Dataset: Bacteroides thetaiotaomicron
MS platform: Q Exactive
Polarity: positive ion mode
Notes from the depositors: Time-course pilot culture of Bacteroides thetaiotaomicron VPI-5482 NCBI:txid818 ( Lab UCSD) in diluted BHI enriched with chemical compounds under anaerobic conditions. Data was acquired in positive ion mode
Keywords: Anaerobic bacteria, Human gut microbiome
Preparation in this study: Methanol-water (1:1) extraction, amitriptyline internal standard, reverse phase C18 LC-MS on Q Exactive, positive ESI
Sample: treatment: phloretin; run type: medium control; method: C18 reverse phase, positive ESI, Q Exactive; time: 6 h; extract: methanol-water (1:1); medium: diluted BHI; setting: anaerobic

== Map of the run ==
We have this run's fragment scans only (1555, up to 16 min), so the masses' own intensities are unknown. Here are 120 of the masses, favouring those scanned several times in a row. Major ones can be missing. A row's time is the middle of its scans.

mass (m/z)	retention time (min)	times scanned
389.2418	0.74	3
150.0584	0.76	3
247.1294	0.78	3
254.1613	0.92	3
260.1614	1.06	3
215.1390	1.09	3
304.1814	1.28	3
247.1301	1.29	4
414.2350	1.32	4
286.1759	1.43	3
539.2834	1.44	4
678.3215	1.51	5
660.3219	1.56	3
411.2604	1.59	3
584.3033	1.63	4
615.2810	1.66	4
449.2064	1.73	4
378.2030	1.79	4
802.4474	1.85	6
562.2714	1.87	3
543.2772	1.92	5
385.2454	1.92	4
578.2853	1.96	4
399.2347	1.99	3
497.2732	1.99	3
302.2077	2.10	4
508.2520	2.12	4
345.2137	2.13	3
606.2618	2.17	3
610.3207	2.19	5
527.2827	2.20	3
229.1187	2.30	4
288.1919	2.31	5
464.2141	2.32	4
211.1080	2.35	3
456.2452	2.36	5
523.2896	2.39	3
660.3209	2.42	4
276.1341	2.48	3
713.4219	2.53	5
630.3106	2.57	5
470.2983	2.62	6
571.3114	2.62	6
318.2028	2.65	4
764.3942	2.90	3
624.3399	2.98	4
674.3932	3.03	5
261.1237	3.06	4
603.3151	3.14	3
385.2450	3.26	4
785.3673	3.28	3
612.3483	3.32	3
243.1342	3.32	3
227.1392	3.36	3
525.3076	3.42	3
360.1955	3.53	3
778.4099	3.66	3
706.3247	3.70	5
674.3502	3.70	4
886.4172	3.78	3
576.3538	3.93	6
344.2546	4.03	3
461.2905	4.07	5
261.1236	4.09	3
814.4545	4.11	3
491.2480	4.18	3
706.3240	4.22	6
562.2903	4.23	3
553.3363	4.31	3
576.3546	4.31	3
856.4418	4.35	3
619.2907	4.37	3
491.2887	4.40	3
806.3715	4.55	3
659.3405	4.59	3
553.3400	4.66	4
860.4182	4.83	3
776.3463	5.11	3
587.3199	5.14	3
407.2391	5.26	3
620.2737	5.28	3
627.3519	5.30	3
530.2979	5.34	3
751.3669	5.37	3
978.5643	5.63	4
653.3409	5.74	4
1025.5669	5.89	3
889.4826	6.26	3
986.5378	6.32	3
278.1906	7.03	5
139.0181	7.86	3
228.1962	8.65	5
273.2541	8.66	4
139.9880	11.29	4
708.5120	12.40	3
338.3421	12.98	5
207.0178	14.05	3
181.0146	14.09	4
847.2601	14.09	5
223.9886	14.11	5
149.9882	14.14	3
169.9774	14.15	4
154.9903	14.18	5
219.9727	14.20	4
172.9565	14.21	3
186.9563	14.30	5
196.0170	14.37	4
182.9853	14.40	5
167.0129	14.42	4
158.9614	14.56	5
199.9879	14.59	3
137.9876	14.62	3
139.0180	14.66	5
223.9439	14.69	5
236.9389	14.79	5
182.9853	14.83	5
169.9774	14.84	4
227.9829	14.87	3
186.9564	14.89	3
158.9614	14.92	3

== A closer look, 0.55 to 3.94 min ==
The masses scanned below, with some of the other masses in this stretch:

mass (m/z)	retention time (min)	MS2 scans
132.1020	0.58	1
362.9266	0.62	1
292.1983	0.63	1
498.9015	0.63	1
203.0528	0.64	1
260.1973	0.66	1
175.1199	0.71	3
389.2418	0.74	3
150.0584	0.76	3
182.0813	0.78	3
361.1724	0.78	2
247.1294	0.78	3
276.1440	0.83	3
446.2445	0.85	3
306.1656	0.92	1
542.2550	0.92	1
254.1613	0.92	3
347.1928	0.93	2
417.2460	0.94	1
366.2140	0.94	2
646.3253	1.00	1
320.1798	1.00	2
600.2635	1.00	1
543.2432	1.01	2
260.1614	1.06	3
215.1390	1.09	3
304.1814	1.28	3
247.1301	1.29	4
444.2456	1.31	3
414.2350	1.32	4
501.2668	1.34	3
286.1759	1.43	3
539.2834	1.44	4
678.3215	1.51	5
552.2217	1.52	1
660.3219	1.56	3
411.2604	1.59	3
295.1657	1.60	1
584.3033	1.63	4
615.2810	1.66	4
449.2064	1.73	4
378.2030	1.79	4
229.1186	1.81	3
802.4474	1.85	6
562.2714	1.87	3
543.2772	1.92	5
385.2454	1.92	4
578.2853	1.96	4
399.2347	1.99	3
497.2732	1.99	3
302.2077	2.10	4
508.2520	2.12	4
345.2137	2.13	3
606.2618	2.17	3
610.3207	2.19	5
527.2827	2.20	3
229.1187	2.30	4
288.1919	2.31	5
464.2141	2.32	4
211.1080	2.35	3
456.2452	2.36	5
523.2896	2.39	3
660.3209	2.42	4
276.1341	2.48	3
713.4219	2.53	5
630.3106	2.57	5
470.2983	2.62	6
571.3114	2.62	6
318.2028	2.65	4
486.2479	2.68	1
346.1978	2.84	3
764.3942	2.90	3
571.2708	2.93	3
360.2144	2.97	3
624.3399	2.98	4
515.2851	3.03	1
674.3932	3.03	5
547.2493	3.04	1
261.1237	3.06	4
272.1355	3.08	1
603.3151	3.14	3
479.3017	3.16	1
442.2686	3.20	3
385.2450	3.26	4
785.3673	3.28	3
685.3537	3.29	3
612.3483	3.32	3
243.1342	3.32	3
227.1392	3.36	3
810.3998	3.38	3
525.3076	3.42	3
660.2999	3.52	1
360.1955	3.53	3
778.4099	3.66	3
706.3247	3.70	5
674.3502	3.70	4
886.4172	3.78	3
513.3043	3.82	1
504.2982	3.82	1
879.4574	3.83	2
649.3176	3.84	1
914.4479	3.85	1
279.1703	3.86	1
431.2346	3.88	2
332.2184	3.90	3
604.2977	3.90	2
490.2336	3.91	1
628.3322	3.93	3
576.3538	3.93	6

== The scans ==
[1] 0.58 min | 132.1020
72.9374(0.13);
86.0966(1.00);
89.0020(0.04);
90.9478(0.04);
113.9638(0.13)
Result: [M+H]+ of C6H13NO2; a weak lead is Isoleucine, CCC(C)C(N)C(=O)O or something close to it. Class: Carboxylic acids and derivatives.
Peak assignments: 86.0966 C5H12N+ loss of CH2O2

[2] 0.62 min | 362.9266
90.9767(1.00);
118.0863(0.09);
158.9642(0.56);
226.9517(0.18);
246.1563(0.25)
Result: Reads as salt cluster ion.

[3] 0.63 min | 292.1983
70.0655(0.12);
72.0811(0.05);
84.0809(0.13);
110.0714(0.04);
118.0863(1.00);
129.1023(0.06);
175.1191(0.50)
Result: Best ion formula, uncertain: C11H26N5O4+. Another ion of the same compound would help confirm this.
Peak assignments: 70.0655 C4H8N+ | 72.0811 C4H10N+ | 84.0809 C5H10N+ | 110.0714 C5H8N3+ | 118.0863 C5H12NO2+ | 129.1023 C6H13N2O+ | 175.1191 C6H15N4O2+

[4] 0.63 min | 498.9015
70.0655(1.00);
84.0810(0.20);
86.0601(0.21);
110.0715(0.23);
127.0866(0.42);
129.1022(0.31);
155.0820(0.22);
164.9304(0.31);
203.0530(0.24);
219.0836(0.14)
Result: Reads as salt cluster ion. A better scan would help confirm this.

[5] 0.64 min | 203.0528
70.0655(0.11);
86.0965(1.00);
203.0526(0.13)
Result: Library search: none. No formula scored well.

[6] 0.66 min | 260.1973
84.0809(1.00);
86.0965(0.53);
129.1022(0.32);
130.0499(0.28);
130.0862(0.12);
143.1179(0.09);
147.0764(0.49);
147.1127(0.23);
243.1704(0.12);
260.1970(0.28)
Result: C12H26N3O3+; most likely C12H25N3O3 as [M+H]+. No structure assigned. Class: Carboxylic acids and derivatives.
Ranked candidates for C12H25N3O3 [M+H]+: Lysyl-Isoleucine, CCC(C)C(NC(=O)C(N)CCCCN)C(=O)O, p=0.09 | isoleucyl-lysine, CCC(C)C(N)C(=O)NC(CCCCN)C(=O)O, p=0.05 | H-Lys-Leu-OH, CC(C)CC(NC(=O)C(N)CCCCN)C(=O)O, p=0.05 | 6-amino-2-(2-aminohexanoylamino)hexanoic acid, CCCCC(N)C(=O)NC(CCCCN)C(=O)O, p=0.03 | not listed, p=0.78
Peak assignments: 84.0809 C5H10N+ | 86.0965 C5H12N+ | 129.1022 C6H13N2O+ | 130.0499 C5H8NO3+ | 130.0862 C6H12NO2+ | 143.1179 C7H15N2O+ | 147.0764 C5H11N2O3+ | 147.1127 C6H15N2O2+ | 243.1704 C12H23N2O3+ loss of NH3 | 260.1970 C12H26N3O3+ (precursor)

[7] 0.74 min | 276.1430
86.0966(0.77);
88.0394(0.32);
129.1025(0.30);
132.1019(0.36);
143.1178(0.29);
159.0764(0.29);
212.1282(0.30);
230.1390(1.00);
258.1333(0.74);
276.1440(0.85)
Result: C11H19N5NaO2+; most likely C11H19N5O2 as [M+Na]+. No structure assigned. Class: Carboxylic acids and derivatives. Another ion of the same compound would help confirm this.
Peak assignments: 86.0966 C5H12N+ | 88.0394 C3H6NO2+ | 129.1025 C6H13N2O+ | 132.1019 C6H14NO2+ | 143.1178 C7H15N2O+ | 159.0764 C7H10N3Na+• | 258.1333 C11H17N5NaO+ loss of H2O | 276.1440 C11H19N5NaO2+ (precursor)

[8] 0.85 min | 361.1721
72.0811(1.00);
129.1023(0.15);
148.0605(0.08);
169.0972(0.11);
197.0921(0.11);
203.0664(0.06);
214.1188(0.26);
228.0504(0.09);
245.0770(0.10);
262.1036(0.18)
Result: [M+H]+ of C14H24N4O7; a weak lead is Val-Asn-Glu, CC(C)C(N)C(=O)NC(CC(N)=O)C(=O)NC(CCC(=O)O)C(=O)O or something close to it.
Peak assignments: 72.0811 C4H10N+ | 129.1023 C6H13N2O+ | 148.0605 C5H10NO4+ | 169.0972 C8H13N2O2+ | 197.0921 C9H13N2O3+ | 203.0664 C7H11N2O5+ | 214.1188 C9H16N3O3+ | 228.0504 C9H10NO6+ | 245.0770 C9H13N2O6+ | 262.1036 C9H16N3O6+ loss of C5H9NO

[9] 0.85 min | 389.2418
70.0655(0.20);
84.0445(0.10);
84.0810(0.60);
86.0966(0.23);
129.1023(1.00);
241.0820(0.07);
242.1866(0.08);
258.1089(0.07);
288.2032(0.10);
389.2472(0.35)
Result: C17H33N4O6+; most likely C17H32N4O6 as [M+H]+. No structure assigned. A better scan would help confirm this.
Ranked candidates for C17H32N4O6 [M+H]+: Lys-Ile-Glu, CCC(C)C(NC(=O)C(N)CCCCN)C(=O)NC(CCC(=O)O)C(=O)O, p=0.21 | Lys-Leu-Glu, CC(C)CC(NC(=O)C(N)CCCCN)C(=O)NC(CCC(=O)O)C(=O)O, p=0.08 | not listed, p=0.71
Peak assignments: 70.0655 C4H8N+ | 84.0445 C4H6NO+ | 84.0810 C5H10N+ | 86.0966 C5H12N+ | 129.1023 C6H13N2O+ | 242.1866 C12H24N3O2+ | 258.1089 C10H16N3O5+

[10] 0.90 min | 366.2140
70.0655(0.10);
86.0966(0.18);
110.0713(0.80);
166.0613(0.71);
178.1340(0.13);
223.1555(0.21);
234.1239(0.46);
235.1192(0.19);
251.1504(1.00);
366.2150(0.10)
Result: [M+H]+ of C17H27N5O4; a weak lead is CC(C)CC(N)C(=O)NC(Cc1cnc[nH]1)C(=O)N1CCCC1C(=O)O or something close to it.
Ranked candidates for C17H27N5O4 [M+H]+: CC(C)CC(N)C(=O)NC(Cc1cnc[nH]1)C(=O)N1CCCC1C(=O)O, p=0.39 | CCC(C)C(N)C(=O)NC(Cc1cnc[nH]1)C(=O)N1CCCC1C(=O)O, p=0.17 | not listed, p=0.44
Peak assignments: 70.0655 C4H8N+ | 86.0966 C5H12N+ | 110.0713 C5H8N3+ | 166.0613 C7H8N3O2+ | 178.1340 C10H16N3+ | 223.1555 C11H19N4O+ | 234.1239 C12H16N3O2+ | 235.1192 C11H15N4O2+ | 251.1504 C12H19N4O2+ | 366.2150 C17H28N5O4+ (precursor)

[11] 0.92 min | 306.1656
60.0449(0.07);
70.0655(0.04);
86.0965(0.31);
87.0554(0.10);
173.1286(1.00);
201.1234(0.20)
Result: C12H24N3O6+; most likely C12H23N3O6 as [M+H]+. No structure assigned. Class: Polypeptides.
Ranked candidates for C12H23N3O6 [M+H]+: Ser-Leu-Ser, CC(C)CC(NC(=O)C(N)CO)C(=O)NC(CO)C(=O)O, p=0.16 | Ser-Ile-Ser, CCC(C)C(NC(=O)C(N)CO)C(=O)NC(CO)C(=O)O, p=0.04 | not listed, p=0.80
Peak assignments: 60.0449 C2H6NO+ | 70.0655 C4H8N+ | 86.0965 C5H12N+ | 87.0554 C3H7N2O+ | 173.1286 C8H17N2O2+ | 201.1234 C9H17N2O3+

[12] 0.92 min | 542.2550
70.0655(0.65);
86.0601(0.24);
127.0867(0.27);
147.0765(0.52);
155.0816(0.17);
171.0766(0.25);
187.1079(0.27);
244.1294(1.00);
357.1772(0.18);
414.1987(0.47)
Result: Best ion formula, uncertain: C22H36N7O9+.
Peak assignments: 70.0655 C4H8N+ | 86.0601 C4H8NO+ | 127.0867 C6H11N2O+ | 147.0765 C5H11N2O3+ | 155.0816 C7H11N2O2+ | 171.0766 C7H11N2O3+ | 187.1079 C8H15N2O3+ | 244.1294 C10H18N3O4+ | 357.1772 C15H25N4O6+ | 414.1987 C17H28N5O7+

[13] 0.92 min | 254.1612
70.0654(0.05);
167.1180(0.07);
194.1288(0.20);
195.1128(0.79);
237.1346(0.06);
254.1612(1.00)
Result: [M+H]+ of C11H19N5O2; a weak lead is Verpacamide A, NC(N)=NCCCC1NC(=O)C2CCCN2C1=O or something close to it.
Peak assignments: 70.0654 C4H8N+ | 167.1180 C9H15N2O+ loss of C2H5N3O | 194.1288 C10H16N3O+ loss of CH4N2O | 195.1128 C10H15N2O2+ loss of CH5N3 | 237.1346 C11H17N4O2+ loss of NH3 | 254.1612 C11H20N5O2+ (precursor)

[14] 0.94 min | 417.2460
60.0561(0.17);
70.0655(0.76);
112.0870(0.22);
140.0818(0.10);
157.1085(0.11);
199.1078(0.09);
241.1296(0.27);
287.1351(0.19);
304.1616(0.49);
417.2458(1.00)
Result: [M+H]+ of C17H32N6O6; a weak lead is Arg-Glu-Ile, CCC(C)C(NC(=O)C(CCC(=O)O)NC(=O)C(N)CCCN=C(N)N)C(=O)O or something close to it. Class: Polypeptides.
Ranked candidates for C17H32N6O6 [M+H]+: Arg-Glu-Ile, CCC(C)C(NC(=O)C(CCC(=O)O)NC(=O)C(N)CCCN=C(N)N)C(=O)O, p=0.18 | Arg-Glu-Leu, CC(C)CC(NC(=O)C(CCC(=O)O)NC(=O)C(N)CCCN=C(N)N)C(=O)O, p=0.11 | not listed, p=0.71
Peak assignments: 70.0655 C4H8N+ | 112.0870 C5H10N3+ | 140.0818 C6H10N3O+ | 157.1085 C6H13N4O+ | 199.1078 C9H15N2O3+ | 241.1296 C10H17N4O3+ | 287.1351 C11H19N4O5+ | 304.1616 C11H22N5O5+ | 417.2458 C17H33N6O6+ (precursor)

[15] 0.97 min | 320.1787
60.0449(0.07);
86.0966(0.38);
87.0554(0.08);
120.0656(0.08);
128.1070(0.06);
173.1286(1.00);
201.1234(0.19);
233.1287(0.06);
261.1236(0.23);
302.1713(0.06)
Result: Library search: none. No formula scored well. Low-mass fragments fit 128.1070 C7H14NO+, 120.0656 C4H10NO3+, 87.0554 C3H7N2O+, 86.0966 C5H12N+, 60.0449 C2H6NO+. Possible markers: 86.0966 (leucine or isoleucine immonium).

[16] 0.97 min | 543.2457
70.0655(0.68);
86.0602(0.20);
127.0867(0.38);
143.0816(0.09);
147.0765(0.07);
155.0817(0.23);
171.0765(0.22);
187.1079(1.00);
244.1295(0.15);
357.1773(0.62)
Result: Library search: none. Ranked ion formulas (unconfirmed): C27H35N4O8+, score 0.17. Low-mass fragments fit 171.0765 C7H11N2O3+, 155.0817 C7H11N2O2+, 147.0765 C5H11N2O3+, 143.0816 C6H11N2O2+, 127.0867 C6H11N2O+, 86.0602 C4H8NO+, 70.0655 C4H8N+. Possible markers: 70.0655 (proline immonium).

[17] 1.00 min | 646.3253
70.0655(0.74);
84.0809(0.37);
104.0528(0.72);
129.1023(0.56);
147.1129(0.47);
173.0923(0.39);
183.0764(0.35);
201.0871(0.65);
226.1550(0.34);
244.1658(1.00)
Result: [M+H]+ of C27H47N7O9S; a weak lead is CSCCC(NC(=O)C(C)NC(=O)C(N)CCC(=O)O)C(=O)NC(C)C(=O)N1CCCC1C(=O)NC(CCCCN)C(=O)O or something close to it. Class: Polypeptides.
Peak assignments: 70.0655 C4H8N+ | 84.0809 C5H10N+ | 104.0528 C4H10NS+ | 129.1023 C6H13N2O+ | 147.1129 C6H15N2O2+ | 173.0923 C7H13N2O3+ | 183.0764 C8H11N2O3+ | 201.0871 C8H13N2O4+ | 226.1550 C11H20N3O2+ | 244.1658 C11H22N3O3+

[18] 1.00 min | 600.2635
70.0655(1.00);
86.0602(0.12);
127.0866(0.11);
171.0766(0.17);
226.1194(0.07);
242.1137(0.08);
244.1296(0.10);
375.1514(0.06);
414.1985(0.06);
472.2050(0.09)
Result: Best ion formula, uncertain: C24H38N7O11+. The call may need more than this one scan.
Peak assignments: 70.0655 C4H8N+ | 86.0602 C4H8NO+ | 127.0866 C6H11N2O+ | 171.0766 C7H11N2O3+ | 226.1194 C10H16N3O3+ | 242.1137 C10H16N3O4+ | 244.1296 C10H18N3O4+ | 375.1514 C14H23N4O8+ | 472.2050 C19H30N5O9+

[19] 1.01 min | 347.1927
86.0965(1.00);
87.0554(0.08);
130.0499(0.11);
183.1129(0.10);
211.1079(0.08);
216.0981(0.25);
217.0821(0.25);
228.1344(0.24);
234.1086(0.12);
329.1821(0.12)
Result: [M+H]+ of C14H26N4O6; a weak lead is Ile-Asn-Thr, CCC(C)C(N)C(=O)NC(CC(N)=O)C(=O)NC(C(=O)O)C(C)O or something close to it. Class: Polypeptides.
Ranked candidates for C14H26N4O6 [M+H]+: Ile-Asn-Thr, CCC(C)C(N)C(=O)NC(CC(N)=O)C(=O)NC(C(=O)O)C(C)O, p=0.42 | Leu-Asn-Thr, CC(C)CC(N)C(=O)NC(CC(N)=O)C(=O)NC(C(=O)O)C(C)O, p=0.07 | not listed, p=0.51
Peak assignments: 86.0965 C5H12N+ | 87.0554 C3H7N2O+ | 130.0499 C5H8NO3+ | 183.1129 C9H15N2O2+ | 211.1079 C10H15N2O3+ | 216.0981 C8H14N3O4+ | 217.0821 C8H13N2O5+ | 228.1344 C10H18N3O3+ | 234.1086 C8H16N3O5+ | 329.1821 C14H25N4O5+ loss of H2O

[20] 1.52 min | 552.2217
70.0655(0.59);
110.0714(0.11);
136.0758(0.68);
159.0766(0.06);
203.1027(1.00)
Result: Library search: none. No formula scored well. Low-mass fragments fit 159.0766 C6H11N2O3+, 136.0758 C8H10NO+, 110.0714 C5H8N3+, 70.0655 C4H8N+. Possible markers: 136.0758 (tyrosine immonium), 70.0655 (proline immonium).

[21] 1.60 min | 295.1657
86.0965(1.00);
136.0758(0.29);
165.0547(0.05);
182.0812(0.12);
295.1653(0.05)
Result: [M+H]+ of C15H22N2O4; a weak lead is H-Leu-Tyr-OH, CC(C)CC(N)C(=O)NC(Cc1ccc(O)cc1)C(=O)O or something close to it. Class: Carboxylic acids and derivatives.
Peak assignments: 86.0965 C5H12N+ | 136.0758 C8H10NO+ | 165.0547 C9H9O3+ | 182.0812 C9H12NO3+ | 295.1653 C15H23N2O4+ (precursor)

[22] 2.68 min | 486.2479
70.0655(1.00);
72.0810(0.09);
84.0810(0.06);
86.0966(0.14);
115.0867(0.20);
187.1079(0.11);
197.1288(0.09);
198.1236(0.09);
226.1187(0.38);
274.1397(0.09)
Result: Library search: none. No formula scored well. Low-mass fragments fit 115.0867 C5H11N2O+, 86.0966 C5H12N+, 84.0810 C5H10N+, 72.0810 C4H10N+, 70.0655 C4H8N+. Possible markers: 70.0655 (proline immonium).

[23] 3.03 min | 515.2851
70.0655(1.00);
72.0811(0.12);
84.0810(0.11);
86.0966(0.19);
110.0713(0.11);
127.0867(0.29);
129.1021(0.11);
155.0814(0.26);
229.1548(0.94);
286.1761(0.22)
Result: Best ion formula, uncertain: C22H39N6O8+.
Peak assignments: 70.0655 C4H8N+ | 72.0811 C4H10N+ | 84.0810 C5H10N+ | 86.0966 C5H12N+ | 110.0713 C5H8N3+ | 127.0867 C6H11N2O+ | 129.1021 C6H13N2O+ | 155.0814 C7H11N2O2+ | 229.1548 C11H21N2O3+ | 286.1761 C13H24N3O4+

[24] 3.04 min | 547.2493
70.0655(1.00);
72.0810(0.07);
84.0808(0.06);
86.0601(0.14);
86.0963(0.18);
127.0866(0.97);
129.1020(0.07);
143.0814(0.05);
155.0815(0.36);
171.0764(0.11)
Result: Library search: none. Ranked ion formulas (unconfirmed): C24H39N2O12+, score 0.46. Low-mass fragments fit 171.0764 C7H11N2O3+, 155.0815 C7H11N2O2+, 129.1020 C6H13N2O+, 127.0866 C6H11N2O+, 86.0963 C5H12N+, 86.0601 C4H8NO+, 84.0808 C5H10N+, 72.0810 C4H10N+, 70.0655 C4H8N+. Possible markers: 86.0963 (leucine or isoleucine immonium), 70.0655 (proline immonium).

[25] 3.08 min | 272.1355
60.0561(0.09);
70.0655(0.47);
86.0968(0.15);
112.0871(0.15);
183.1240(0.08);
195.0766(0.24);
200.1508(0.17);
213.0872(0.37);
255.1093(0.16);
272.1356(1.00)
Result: Best ion formula, uncertain: C10H18N5O4+. Class: Carboxylic acids and derivatives.
Peak assignments: 70.0655 C4H8N+ | 86.0968 C5H12N+ | 112.0871 C5H10N3+ | 183.1240 C8H15N4O+ loss of C2H3NO3 | 195.0766 C9H11N2O3+ loss of CH7N3O | 200.1508 C8H18N5O+ loss of C2O3 | 213.0872 C9H13N2O4+ loss of CH5N3 | 255.1093 C10H15N4O4+ loss of NH3 | 272.1356 C10H18N5O4+ (precursor)

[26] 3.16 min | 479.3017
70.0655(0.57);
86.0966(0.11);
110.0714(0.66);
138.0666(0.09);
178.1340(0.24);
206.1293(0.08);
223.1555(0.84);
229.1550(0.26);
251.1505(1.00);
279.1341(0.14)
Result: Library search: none. Ranked ion formulas (unconfirmed): C28H39N4O3+, score 0.19. Low-mass fragments fit 138.0666 C6H8N3O+, 110.0714 C5H8N3+, 86.0966 C5H12N+, 70.0655 C4H8N+. Possible markers: 110.0714 (histidine immonium), 70.0655 (proline immonium).

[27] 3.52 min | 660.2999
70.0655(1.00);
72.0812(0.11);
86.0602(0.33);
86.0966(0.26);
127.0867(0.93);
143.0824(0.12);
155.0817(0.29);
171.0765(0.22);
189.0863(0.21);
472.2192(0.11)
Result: Best ion formula, uncertain: C30H42N7O10+.
Peak assignments: 70.0655 C4H8N+ | 72.0812 C4H10N+ | 86.0602 C4H8NO+ | 86.0966 C5H12N+ | 127.0867 C6H11N2O+ | 143.0824 C6H11N2O2+ | 155.0817 C7H11N2O2+ | 171.0765 C7H11N2O3+ | 189.0863 C7H13N2O4+

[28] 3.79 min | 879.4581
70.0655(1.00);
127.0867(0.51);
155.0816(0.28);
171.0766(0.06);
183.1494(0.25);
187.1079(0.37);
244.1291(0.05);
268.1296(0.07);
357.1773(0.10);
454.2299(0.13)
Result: Best ion formula, uncertain: C39H63N10O13+.
Peak assignments: 70.0655 C4H8N+ | 127.0867 C6H11N2O+ | 155.0816 C7H11N2O2+ | 171.0766 C7H11N2O3+ | 183.1494 C10H19N2O+ | 187.1079 C8H15N2O3+ | 244.1291 C10H18N3O4+

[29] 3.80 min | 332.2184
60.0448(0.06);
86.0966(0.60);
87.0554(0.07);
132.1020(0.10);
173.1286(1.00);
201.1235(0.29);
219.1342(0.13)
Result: C15H30N3O5+; most likely C15H29N3O5 as [M+H]+. No structure assigned. Class: Carboxylic acids and derivatives.
Ranked candidates for C15H29N3O5 [M+H]+: Ser-Ile-Ile, CCC(C)C(NC(=O)C(NC(=O)C(N)CO)C(C)CC)C(=O)O, p=0.16 | Ser-Ile-Leu, CCC(C)C(NC(=O)C(N)CO)C(=O)NC(CC(C)C)C(=O)O, p=0.10 | Ser-Leu-Leu, CC(C)CC(NC(=O)C(CC(C)C)NC(=O)C(N)CO)C(=O)O, p=0.04 | Ser-Leu-Ile, CCC(C)C(NC(=O)C(CC(C)C)NC(=O)C(N)CO)C(=O)O, p=0.04 | not listed, p=0.66
Peak assignments: 60.0448 C2H6NO+ | 86.0966 C5H12N+ | 87.0554 C3H7N2O+ | 132.1020 C6H14NO2+ | 173.1286 C8H17N2O2+ | 201.1235 C9H17N2O3+ | 219.1342 C9H19N2O4+

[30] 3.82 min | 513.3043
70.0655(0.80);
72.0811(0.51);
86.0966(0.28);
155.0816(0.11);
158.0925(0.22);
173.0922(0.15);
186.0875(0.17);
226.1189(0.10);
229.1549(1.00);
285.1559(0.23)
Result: Best ion formula, uncertain: C23H41N6O7+.
Peak assignments: 70.0655 C4H8N+ | 72.0811 C4H10N+ | 86.0966 C5H12N+ | 155.0816 C7H11N2O2+ | 158.0925 C6H12N3O2+ | 173.0922 C7H13N2O3+ | 186.0875 C7H12N3O3+ | 226.1189 C10H16N3O3+ | 229.1549 C11H21N2O3+ | 285.1559 C12H21N4O4+

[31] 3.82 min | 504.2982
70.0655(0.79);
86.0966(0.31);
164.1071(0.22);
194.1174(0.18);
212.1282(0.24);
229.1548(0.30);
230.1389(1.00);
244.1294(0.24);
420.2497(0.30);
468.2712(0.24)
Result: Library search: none. No formula scored well. Low-mass fragments fit 164.1071 C10H14NO+, 86.0966 C5H12N+, 70.0655 C4H8N+. Possible markers: 86.0966 (leucine or isoleucine immonium), 70.0655 (proline immonium).

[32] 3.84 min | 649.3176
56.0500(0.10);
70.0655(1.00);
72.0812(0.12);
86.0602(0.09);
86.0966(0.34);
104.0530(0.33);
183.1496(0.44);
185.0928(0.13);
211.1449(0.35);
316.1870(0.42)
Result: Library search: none. No formula scored well. Low-mass fragments fit 86.0966 C5H12N+, 86.0602 C4H8NO+, 72.0812 C4H10N+, 70.0655 C4H8N+, 56.0500 C3H6N+. Possible markers: 86.0966 (leucine or isoleucine immonium), 70.0655 (proline immonium).

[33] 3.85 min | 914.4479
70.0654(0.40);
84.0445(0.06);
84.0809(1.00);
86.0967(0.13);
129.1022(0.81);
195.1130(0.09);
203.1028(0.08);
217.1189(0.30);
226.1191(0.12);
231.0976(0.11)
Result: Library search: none. No formula scored well. Low-mass fragments fit 129.1022 C6H13N2O+, 86.0967 C5H12N+, 84.0809 C5H10N+, 84.0445 C4H6NO+, 70.0654 C4H8N+. Possible markers: 84.0809 (lysine or pipecolate immonium), 70.0654 (proline immonium).

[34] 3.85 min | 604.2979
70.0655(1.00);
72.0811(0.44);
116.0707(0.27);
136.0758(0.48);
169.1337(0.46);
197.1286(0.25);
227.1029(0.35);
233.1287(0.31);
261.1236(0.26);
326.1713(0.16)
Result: [M+H]+ of C29H41N5O9; probably beta-casochemotide-1, CC(C)C(NC(=O)C1CCCN1C(=O)C(N)Cc1ccc(O)cc1)C(=O)NC(CCC(=O)O)C(=O)N1CCCC1C(=O)O or a near isomer. Class: Polypeptides.
Peak assignments: 70.0655 C4H8N+ | 72.0811 C4H10N+ | 116.0707 C5H10NO2+ | 136.0758 C8H10NO+ | 169.1337 C9H17N2O+ | 197.1286 C10H17N2O2+ | 227.1029 C10H15N2O4+ | 233.1287 C13H17N2O2+ | 261.1236 C14H17N2O3+ | 326.1713 C15H24N3O5+

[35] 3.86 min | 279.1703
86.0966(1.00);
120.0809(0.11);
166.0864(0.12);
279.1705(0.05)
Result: [M+H]+ of C15H22N2O3; a weak lead is H-Leu-Phe-OH, CC(C)CC(N)C(=O)NC(Cc1ccccc1)C(=O)O or something close to it. Class: Carboxylic acids and derivatives.
Peak assignments: 86.0966 C5H12N+ | 120.0809 C8H10N+ | 166.0864 C9H12NO2+ | 279.1705 C15H23N2O3+ (precursor)

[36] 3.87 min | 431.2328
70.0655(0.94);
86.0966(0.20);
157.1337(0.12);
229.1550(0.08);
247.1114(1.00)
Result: C19H35N4O5S+; most likely C19H34N4O5S as [M+H]+. No structure assigned. Class: Polypeptides.
Ranked candidates for C19H34N4O5S [M+H]+: CCC(C)C(NC(=O)C(C)N)C(=O)N1CCCC1C(=O)NC(CCSC)C(=O)O, p=0.26 | CSCCC(NC(=O)C1CCCN1C(=O)C(CC(C)C)NC(=O)C(C)N)C(=O)O, p=0.16 | not listed, p=0.58
Peak assignments: 70.0655 C4H8N+ | 86.0966 C5H12N+ | 157.1337 C8H17N2O+ | 229.1550 C11H21N2O3+ | 247.1114 C10H19N2O3S+

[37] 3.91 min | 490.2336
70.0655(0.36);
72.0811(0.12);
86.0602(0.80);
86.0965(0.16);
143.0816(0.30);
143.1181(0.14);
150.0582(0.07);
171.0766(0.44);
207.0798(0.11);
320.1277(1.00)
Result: Best ion formula, uncertain: C20H36N5O7S+.
Peak assignments: 70.0655 C4H8N+ | 72.0811 C4H10N+ | 86.0602 C4H8NO+ | 86.0965 C5H12N+ | 143.0816 C6H11N2O2+ | 143.1181 C7H15N2O+ | 150.0582 C5H12NO2S+ | 171.0766 C7H11N2O3+ | 320.1277 C12H22N3O5S+

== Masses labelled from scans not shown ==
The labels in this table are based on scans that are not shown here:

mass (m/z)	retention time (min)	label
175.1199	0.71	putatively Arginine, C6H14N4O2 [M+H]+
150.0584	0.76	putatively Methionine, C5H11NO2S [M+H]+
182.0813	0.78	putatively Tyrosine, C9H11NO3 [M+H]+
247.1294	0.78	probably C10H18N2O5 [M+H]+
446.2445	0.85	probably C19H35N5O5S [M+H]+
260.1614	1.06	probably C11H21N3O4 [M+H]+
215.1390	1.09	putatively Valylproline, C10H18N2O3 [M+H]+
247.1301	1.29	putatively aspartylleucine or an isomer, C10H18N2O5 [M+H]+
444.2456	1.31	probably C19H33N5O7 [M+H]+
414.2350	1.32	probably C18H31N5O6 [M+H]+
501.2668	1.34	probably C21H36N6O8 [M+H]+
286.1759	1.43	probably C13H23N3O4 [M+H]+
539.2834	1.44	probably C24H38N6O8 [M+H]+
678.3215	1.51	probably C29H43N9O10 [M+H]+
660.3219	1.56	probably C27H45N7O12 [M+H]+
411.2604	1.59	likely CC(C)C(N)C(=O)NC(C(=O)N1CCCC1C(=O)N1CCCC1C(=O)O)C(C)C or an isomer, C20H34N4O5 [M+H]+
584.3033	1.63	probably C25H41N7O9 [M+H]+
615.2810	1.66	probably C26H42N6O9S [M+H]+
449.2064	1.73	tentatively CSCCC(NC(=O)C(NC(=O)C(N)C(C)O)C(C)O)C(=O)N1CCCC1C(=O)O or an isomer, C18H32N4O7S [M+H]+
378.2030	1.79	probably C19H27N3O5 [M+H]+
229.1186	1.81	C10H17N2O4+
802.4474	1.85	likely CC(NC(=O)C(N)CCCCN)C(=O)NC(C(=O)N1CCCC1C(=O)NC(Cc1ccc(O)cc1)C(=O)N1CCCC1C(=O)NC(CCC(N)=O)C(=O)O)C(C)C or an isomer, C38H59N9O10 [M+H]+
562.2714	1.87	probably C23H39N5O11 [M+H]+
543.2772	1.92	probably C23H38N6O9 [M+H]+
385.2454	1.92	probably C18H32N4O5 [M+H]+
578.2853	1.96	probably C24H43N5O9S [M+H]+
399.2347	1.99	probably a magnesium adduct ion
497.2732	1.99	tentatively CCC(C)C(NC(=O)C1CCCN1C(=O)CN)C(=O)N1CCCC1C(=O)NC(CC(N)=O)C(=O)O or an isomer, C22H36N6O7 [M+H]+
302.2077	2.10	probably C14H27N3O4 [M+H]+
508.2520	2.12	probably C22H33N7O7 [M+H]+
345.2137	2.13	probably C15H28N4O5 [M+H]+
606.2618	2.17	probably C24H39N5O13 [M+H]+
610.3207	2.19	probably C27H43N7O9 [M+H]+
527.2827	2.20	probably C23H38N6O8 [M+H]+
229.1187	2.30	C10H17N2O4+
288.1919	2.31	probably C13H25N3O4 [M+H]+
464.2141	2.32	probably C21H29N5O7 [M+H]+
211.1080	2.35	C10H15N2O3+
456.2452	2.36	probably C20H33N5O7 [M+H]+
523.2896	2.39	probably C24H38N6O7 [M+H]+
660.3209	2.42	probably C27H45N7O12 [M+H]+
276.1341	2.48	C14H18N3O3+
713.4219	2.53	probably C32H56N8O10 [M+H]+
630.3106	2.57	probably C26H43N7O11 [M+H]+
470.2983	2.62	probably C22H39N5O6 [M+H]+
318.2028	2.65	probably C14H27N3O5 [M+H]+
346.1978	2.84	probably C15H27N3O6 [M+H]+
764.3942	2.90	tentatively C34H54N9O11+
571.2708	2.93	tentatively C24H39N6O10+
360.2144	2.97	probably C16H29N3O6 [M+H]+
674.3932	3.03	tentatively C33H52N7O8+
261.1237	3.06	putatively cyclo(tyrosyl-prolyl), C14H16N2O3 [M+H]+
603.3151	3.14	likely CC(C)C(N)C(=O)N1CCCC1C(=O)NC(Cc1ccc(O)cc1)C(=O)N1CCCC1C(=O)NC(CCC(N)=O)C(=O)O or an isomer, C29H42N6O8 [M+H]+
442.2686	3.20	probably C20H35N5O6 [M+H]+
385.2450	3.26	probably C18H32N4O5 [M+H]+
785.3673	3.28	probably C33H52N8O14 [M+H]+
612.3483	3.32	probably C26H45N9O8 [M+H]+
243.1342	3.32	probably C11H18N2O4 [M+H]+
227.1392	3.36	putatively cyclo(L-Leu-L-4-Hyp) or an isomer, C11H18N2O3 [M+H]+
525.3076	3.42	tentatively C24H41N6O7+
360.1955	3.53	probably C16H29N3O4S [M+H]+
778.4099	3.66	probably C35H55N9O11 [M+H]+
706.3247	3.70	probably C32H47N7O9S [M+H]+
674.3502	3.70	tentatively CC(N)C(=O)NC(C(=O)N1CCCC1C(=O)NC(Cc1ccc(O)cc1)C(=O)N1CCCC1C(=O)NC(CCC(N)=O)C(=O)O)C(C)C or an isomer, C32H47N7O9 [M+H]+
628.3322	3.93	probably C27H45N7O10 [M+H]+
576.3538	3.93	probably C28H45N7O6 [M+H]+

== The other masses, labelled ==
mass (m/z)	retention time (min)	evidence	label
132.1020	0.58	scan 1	tentatively Isoleucine or an isomer, C6H13NO2 [M+H]+
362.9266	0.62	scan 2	probably a salt cluster ion
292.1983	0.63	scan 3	tentatively C11H26N5O4+
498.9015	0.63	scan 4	probably a salt cluster ion
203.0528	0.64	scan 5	unassigned
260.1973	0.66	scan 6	probably C12H25N3O3 [M+H]+
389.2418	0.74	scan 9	probably C17H32N4O6 [M+H]+
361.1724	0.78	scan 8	tentatively Val-Asn-Glu or an isomer, C14H24N4O7 [M+H]+
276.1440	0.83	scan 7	probably C11H19N5O2 [M+Na]+
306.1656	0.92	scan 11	probably C12H23N3O6 [M+H]+
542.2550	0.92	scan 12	tentatively C22H36N7O9+
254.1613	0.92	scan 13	tentatively Verpacamide A or an isomer, C11H19N5O2 [M+H]+
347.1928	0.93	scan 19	tentatively Ile-Asn-Thr or an isomer, C14H26N4O6 [M+H]+
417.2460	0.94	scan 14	tentatively Arg-Glu-Ile or an isomer, C17H32N6O6 [M+H]+
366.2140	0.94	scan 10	tentatively CC(C)CC(N)C(=O)NC(Cc1cnc[nH]1)C(=O)N1CCCC1C(=O)O or an isomer, C17H27N5O4 [M+H]+
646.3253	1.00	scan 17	tentatively CSCCC(NC(=O)C(C)NC(=O)C(N)CCC(=O)O)C(=O)NC(C)C(=O)N1CCCC1C(=O)NC(CCCCN)C(=O)O or an isomer, C27H47N7O9S [M+H]+
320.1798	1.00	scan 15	unassigned
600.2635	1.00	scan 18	tentatively C24H38N7O11+
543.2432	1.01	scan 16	unassigned
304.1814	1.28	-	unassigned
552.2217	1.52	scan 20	unassigned
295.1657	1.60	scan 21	tentatively H-Leu-Tyr-OH or an isomer, C15H22N2O4 [M+H]+
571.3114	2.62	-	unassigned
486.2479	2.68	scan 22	unassigned
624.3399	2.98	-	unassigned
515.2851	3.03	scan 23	tentatively C22H39N6O8+
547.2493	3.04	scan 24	unassigned
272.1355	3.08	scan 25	tentatively C10H18N5O4+
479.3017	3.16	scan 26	unassigned
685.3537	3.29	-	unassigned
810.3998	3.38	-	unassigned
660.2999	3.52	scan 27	tentatively C30H42N7O10+
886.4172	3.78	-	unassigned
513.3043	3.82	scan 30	tentatively C23H41N6O7+
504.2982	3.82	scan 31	unassigned
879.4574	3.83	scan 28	tentatively C39H63N10O13+
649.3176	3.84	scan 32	unassigned
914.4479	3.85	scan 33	unassigned
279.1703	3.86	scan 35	tentatively H-Leu-Phe-OH or an isomer, C15H22N2O3 [M+H]+
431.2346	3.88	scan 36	probably C19H34N4O5S [M+H]+
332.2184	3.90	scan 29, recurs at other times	probably C15H29N3O5 [M+H]+ (perhaps background, or a peak's tail)
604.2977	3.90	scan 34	likely beta-casochemotide-1 or an isomer, C29H41N5O9 [M+H]+
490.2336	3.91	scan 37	tentatively C20H36N5O7S+